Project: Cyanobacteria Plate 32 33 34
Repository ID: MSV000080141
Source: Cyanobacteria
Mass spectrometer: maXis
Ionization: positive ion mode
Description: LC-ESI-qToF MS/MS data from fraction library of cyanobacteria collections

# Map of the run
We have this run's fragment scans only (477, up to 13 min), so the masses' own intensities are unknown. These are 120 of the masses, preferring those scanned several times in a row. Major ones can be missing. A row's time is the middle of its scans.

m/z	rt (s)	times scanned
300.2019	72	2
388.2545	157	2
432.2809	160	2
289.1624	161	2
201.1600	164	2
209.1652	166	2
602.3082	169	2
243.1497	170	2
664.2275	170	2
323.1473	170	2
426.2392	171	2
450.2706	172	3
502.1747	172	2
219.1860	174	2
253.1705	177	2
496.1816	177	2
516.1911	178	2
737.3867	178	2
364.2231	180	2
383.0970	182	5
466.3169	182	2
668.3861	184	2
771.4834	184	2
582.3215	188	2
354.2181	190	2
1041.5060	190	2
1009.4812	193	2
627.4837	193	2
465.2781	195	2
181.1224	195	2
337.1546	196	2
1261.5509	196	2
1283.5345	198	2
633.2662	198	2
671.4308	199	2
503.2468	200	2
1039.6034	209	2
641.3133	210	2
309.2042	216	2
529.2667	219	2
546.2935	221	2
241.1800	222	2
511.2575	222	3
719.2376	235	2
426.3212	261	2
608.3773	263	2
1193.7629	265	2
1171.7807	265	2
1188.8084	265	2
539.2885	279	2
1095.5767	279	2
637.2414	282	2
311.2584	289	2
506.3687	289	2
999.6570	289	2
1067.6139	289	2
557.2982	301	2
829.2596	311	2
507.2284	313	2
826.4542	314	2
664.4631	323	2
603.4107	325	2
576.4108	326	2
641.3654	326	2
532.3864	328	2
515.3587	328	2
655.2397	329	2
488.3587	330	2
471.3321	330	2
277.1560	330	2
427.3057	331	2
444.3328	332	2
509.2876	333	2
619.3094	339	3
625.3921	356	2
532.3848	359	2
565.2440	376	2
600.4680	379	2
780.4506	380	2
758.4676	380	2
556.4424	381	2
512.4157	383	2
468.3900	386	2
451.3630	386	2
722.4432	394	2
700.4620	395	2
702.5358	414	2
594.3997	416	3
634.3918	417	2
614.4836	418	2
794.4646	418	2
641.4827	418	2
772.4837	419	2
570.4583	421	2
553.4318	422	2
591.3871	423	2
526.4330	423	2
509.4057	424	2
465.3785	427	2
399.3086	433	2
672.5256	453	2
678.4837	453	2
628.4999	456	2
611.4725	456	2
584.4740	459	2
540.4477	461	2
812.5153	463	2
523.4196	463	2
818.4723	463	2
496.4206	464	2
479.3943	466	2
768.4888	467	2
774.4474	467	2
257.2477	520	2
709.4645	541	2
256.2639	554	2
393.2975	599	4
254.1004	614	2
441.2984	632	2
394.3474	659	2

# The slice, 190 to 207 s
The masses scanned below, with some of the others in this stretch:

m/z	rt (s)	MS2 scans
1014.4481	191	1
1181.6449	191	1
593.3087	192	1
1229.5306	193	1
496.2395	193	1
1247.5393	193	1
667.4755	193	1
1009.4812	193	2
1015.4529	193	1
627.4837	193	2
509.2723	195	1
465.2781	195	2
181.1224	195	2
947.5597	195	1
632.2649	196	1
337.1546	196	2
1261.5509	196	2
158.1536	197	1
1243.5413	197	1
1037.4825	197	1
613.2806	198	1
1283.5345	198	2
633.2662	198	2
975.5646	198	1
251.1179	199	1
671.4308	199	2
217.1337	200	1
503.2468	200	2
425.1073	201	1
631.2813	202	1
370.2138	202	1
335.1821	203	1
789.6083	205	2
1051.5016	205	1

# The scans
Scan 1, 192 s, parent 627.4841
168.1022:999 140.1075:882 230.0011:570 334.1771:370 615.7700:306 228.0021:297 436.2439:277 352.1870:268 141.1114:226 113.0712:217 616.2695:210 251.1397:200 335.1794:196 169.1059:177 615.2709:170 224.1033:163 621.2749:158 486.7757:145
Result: Low-mass fragments fit 140.1075 C8H14NO+, 113.0712 C5H9N2O+.

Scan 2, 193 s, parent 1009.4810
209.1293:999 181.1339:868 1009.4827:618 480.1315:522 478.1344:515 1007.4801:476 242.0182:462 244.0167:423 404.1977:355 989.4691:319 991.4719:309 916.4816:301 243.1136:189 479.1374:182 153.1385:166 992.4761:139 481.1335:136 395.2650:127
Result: Neutral losses: H2O to 991.4719, HF to 989.4691. Low-mass fragments fit 153.1385 C9H17N2+.

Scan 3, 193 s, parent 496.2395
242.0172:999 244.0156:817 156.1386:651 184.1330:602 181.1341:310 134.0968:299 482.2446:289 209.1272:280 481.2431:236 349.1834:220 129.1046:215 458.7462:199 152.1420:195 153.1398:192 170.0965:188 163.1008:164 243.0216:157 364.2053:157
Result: Low-mass fragments fit 170.0965 C12H12N+, 156.1386 C9H18NO+, 134.0968 C9H12N+.

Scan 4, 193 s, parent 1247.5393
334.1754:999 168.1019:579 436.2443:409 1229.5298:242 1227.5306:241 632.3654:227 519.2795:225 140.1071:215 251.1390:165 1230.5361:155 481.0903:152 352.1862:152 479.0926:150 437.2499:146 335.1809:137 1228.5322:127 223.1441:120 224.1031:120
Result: Neutral losses: H2O to 1229.5298, HF to 1227.5306.

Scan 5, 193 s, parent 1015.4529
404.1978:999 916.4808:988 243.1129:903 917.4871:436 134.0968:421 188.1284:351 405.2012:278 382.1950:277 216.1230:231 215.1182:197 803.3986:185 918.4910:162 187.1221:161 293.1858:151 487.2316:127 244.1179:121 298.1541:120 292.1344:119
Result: Likely formula C48H67N7O15S ([M+H]+, ion C48H68N7O15S+). What was isolated is the M+1 isotope of that ion.

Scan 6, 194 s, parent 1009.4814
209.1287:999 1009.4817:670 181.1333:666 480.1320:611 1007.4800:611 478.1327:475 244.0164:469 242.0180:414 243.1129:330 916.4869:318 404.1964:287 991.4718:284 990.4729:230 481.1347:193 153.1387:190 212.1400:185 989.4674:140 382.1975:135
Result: Neutral losses: H2O to 991.4718. Low-mass fragments fit 153.1387 C9H17N2+.

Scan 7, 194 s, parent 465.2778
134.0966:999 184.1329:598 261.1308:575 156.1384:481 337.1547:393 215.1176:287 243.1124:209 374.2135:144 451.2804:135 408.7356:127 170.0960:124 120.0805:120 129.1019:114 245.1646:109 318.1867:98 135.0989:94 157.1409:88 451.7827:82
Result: Neutral losses: C3H9NO2 to 374.2135. Low-mass fragments fit 170.0960 C12H12N+, 134.0966 C9H12N+, 120.0805 C8H10N+.

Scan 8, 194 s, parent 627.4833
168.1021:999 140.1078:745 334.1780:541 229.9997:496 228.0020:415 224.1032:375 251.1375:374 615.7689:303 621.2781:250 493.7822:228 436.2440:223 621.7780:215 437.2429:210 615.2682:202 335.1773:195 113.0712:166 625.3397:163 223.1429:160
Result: Low-mass fragments fit 140.1078 C8H14NO+, 113.0712 C5H9N2O+.

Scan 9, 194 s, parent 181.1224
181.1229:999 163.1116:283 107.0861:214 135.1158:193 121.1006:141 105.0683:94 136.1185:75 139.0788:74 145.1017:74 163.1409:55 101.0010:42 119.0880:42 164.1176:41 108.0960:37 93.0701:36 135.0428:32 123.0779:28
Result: Likely Dihydroactinidiolide, CC1(C)CCCC2(C)OC(=O)C=C12 (C11H16O2, [M+H]+). Likely class: Benzofurans.
Annotated peaks:
  93.0701 C7H9+ (loss of C4H8O2)
  107.0861 C8H11+ (loss of C3H6O2)
  121.1006 C9H13+ (loss of C2H4O2)
  135.1158 C10H15+ (loss of CH2O2)
  145.1017 C11H13+ (loss of 2 H2O)
  163.1116 C11H15O+ (loss of H2O)
  181.1229 C11H17O2+ (precursor)
Ranked candidates for C11H16O2 [M+H]+:
  80% Dihydroactinidiolide, CC1(C)CCCC2(C)OC(=O)C=C12
  20% none of these

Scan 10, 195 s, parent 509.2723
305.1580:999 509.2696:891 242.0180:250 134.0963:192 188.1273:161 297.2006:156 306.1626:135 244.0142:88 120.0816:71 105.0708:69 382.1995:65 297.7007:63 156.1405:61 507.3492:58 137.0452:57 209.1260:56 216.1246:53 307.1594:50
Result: Low-mass fragments fit 134.0963 C9H12N+, 120.0816 C8H10N+, 105.0708 C8H9+.

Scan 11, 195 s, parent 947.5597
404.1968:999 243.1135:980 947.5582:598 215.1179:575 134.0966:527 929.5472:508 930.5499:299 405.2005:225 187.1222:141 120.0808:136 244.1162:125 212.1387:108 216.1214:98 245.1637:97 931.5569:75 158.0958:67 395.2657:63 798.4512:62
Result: Neutral losses: H2O to 929.5472. Low-mass fragments fit 158.0958 C11H12N+, 134.0966 C9H12N+, 120.0808 C8H10N+.

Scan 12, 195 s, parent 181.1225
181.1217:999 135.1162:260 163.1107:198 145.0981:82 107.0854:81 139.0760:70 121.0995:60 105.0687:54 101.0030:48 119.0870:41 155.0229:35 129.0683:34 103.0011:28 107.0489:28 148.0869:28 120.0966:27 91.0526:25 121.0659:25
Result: Likely formula C11H16O2 ([M+H]+, ion C11H17O2+). This scan alone may not settle the call.
Annotated peaks:
  107.0489 C7H7O+ (loss of C4H10O)
  107.0854 C8H11+ (loss of C3H6O2)
  135.1162 C10H15+ (loss of CH2O2)
  139.0760 C8H11O2+ (loss of C3H6)
  163.1107 C11H15O+ (loss of H2O)
  181.1217 C11H17O2+ (precursor)
Ranked candidates for C11H16O2 [M+H]+:
  32% Dihydroactinidiolide, CC1(C)CCCC2(C)OC(=O)C=C12
  5% 3,4-dimethyl-1-oxaspiro[4.5]dec-3-en-2-one, CC1=C(C)C2(CCCCC2)OC1=O
  3% CC1=C(C)C2(C)CC(=O)OC2(C)C1
  3% 5,6,7a-trimethyl-3,3a,4,7-tetrahydro-1-benzofuran-2-one, CC1=C(C)CC2(C)OC(=O)CC2C1
  57% none of these

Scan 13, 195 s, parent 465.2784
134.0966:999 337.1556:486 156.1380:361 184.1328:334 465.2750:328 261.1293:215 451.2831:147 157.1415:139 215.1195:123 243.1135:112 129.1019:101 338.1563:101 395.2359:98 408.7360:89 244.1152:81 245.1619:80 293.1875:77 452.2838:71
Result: Ranked ion formulas (unconfirmed): C25H41N2O4S+, score 0.10. Low-mass fragments fit 134.0966 C9H12N+.

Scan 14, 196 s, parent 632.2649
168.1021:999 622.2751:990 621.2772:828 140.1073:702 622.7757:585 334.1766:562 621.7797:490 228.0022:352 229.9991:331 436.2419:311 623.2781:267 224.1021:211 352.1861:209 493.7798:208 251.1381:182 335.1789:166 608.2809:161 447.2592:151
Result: Low-mass fragments fit 140.1073 C8H14NO+.

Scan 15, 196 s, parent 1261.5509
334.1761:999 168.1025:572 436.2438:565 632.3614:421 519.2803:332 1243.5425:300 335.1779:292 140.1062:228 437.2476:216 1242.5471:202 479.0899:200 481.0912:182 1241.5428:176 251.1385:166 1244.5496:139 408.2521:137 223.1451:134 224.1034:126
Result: Neutral losses: H2O to 1243.5425, HF to 1241.5428.

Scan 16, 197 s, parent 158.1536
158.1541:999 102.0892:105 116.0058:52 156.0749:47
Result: Best ion formula, uncertain: C9H20NO+.

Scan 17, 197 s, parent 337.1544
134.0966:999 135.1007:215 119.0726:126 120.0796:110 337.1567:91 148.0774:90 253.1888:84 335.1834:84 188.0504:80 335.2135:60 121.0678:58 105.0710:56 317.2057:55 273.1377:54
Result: Likely formula C20H20N2O3 ([M+H]+, ion C20H21N2O3+).
Annotated peaks:
  119.0726 C8H9N+•
  120.0796 C8H10N+
  134.0966 C9H12N+
  273.1377 C19H17N2+ (loss of CH2O2 + H2O)
  337.1567 C20H21N2O3+ (precursor)

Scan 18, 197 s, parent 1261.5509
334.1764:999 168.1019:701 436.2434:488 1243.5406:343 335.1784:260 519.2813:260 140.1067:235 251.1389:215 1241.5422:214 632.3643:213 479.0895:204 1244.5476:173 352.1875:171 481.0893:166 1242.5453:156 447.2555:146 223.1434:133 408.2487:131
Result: Neutral losses: H2O to 1243.5406, HF to 1241.5422.

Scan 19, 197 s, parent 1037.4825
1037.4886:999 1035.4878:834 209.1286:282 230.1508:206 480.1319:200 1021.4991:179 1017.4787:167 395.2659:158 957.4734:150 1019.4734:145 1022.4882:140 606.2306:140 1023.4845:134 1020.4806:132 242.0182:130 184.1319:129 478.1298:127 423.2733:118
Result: Neutral losses: H2O to 1019.4734, HF to 1017.4787.

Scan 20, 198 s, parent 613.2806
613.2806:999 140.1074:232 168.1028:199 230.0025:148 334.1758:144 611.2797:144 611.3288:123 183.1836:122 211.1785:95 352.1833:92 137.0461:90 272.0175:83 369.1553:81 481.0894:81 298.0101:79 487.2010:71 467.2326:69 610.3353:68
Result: Low-mass fragments fit 168.1028 C9H14NO2+, 140.1074 C8H14NO+.

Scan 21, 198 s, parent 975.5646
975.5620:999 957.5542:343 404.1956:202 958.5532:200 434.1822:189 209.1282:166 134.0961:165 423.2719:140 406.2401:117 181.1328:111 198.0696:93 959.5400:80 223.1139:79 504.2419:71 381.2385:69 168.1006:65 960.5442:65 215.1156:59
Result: Neutral losses: H2O to 957.5542. Low-mass fragments fit 134.0961 C9H12N+.

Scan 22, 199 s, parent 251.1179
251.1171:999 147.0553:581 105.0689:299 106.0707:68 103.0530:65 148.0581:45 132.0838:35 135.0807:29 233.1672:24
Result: Likely formula C16H14N2O ([M+H]+, ion C16H15N2O+).
Annotated peaks:
  105.0689 C8H9+
  135.0807 C9H11O+
  147.0553 C8H7N2O+
  251.1171 C16H15N2O+ (precursor)

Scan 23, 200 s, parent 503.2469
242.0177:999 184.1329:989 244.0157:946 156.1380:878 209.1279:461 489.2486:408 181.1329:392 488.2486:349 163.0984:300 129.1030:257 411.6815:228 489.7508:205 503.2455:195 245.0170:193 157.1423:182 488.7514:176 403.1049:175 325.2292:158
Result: Low-mass fragments fit 129.1030 C6H13N2O+.

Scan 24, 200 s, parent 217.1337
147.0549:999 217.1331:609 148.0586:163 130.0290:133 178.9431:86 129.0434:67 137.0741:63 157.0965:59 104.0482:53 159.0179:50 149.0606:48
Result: Ranked ion formulas (unconfirmed): C13H17N2O+, score 0.45.

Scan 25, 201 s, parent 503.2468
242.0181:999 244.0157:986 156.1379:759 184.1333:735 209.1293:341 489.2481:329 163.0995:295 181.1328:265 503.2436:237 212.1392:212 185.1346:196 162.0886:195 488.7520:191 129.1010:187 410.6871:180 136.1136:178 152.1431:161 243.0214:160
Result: Low-mass fragments fit 152.1431 C10H18N+.

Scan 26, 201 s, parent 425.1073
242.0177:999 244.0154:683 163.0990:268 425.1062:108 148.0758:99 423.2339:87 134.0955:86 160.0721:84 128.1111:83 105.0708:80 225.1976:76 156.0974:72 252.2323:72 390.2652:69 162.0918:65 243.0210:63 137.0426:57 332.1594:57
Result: Ranked ion formulas (unconfirmed): C13H22N4O10P+, score 0.19. Low-mass fragments fit 105.0708 C8H9+.

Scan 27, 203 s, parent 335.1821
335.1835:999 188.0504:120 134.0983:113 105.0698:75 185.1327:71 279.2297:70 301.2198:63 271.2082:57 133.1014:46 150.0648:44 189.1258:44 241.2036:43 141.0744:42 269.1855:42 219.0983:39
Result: Best ion formula, uncertain: C17H28NaO5+. This scan alone may not settle the call.

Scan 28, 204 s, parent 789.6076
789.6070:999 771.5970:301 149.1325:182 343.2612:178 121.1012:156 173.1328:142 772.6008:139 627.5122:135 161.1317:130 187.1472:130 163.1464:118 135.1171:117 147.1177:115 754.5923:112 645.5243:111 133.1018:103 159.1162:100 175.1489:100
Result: Best ion formula, uncertain: C44H85O11+.
Annotated peaks:
  121.1012 C9H13+
  133.1018 C10H13+
  135.1171 C10H15+
  147.1177 C11H15+
  149.1325 C11H17+
  159.1162 C12H15+
  161.1317 C12H17+
  173.1328 C13H17+
  175.1489 C13H19+
  187.1472 C14H19+
  343.2612 C23H35O2+
  754.5923 C44H82O9+•
  771.5970 C44H83O10+ (loss of H2O)
  789.6070 C44H85O11+ (precursor)

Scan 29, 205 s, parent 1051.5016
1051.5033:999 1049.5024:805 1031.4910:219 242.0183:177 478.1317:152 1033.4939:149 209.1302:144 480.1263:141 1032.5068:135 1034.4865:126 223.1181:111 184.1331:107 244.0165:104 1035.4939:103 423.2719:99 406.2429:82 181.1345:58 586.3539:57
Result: Neutral losses: H2O to 1033.4939, HF to 1031.4910.

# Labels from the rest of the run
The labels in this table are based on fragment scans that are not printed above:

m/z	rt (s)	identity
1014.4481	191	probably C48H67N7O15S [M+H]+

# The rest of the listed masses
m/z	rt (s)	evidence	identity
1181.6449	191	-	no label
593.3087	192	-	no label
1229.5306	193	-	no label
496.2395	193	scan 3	no label
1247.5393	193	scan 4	no label
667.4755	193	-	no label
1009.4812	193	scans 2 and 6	no label
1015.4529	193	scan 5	perhaps an isotope peak of C48H68N7O15S+
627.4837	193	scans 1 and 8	no label
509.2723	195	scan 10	no label
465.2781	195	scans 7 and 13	no label
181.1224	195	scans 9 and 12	likely Dihydroactinidiolide, C11H16O2 [M+H]+
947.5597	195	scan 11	no label
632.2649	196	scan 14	no label
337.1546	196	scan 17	probably C20H20N2O3 [M+H]+
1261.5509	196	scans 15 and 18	no label
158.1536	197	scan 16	tentatively C9H20NO+
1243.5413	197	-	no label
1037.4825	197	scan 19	no label
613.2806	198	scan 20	no label
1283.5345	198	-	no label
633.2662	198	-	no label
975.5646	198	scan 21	no label
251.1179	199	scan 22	probably C16H14N2O [M+H]+
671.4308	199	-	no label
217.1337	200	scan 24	no label
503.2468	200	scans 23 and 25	no label
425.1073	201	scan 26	no label
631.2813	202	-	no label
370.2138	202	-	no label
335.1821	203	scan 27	tentatively C17H28NaO5+
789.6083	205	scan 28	tentatively C44H85O11+
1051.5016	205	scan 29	no label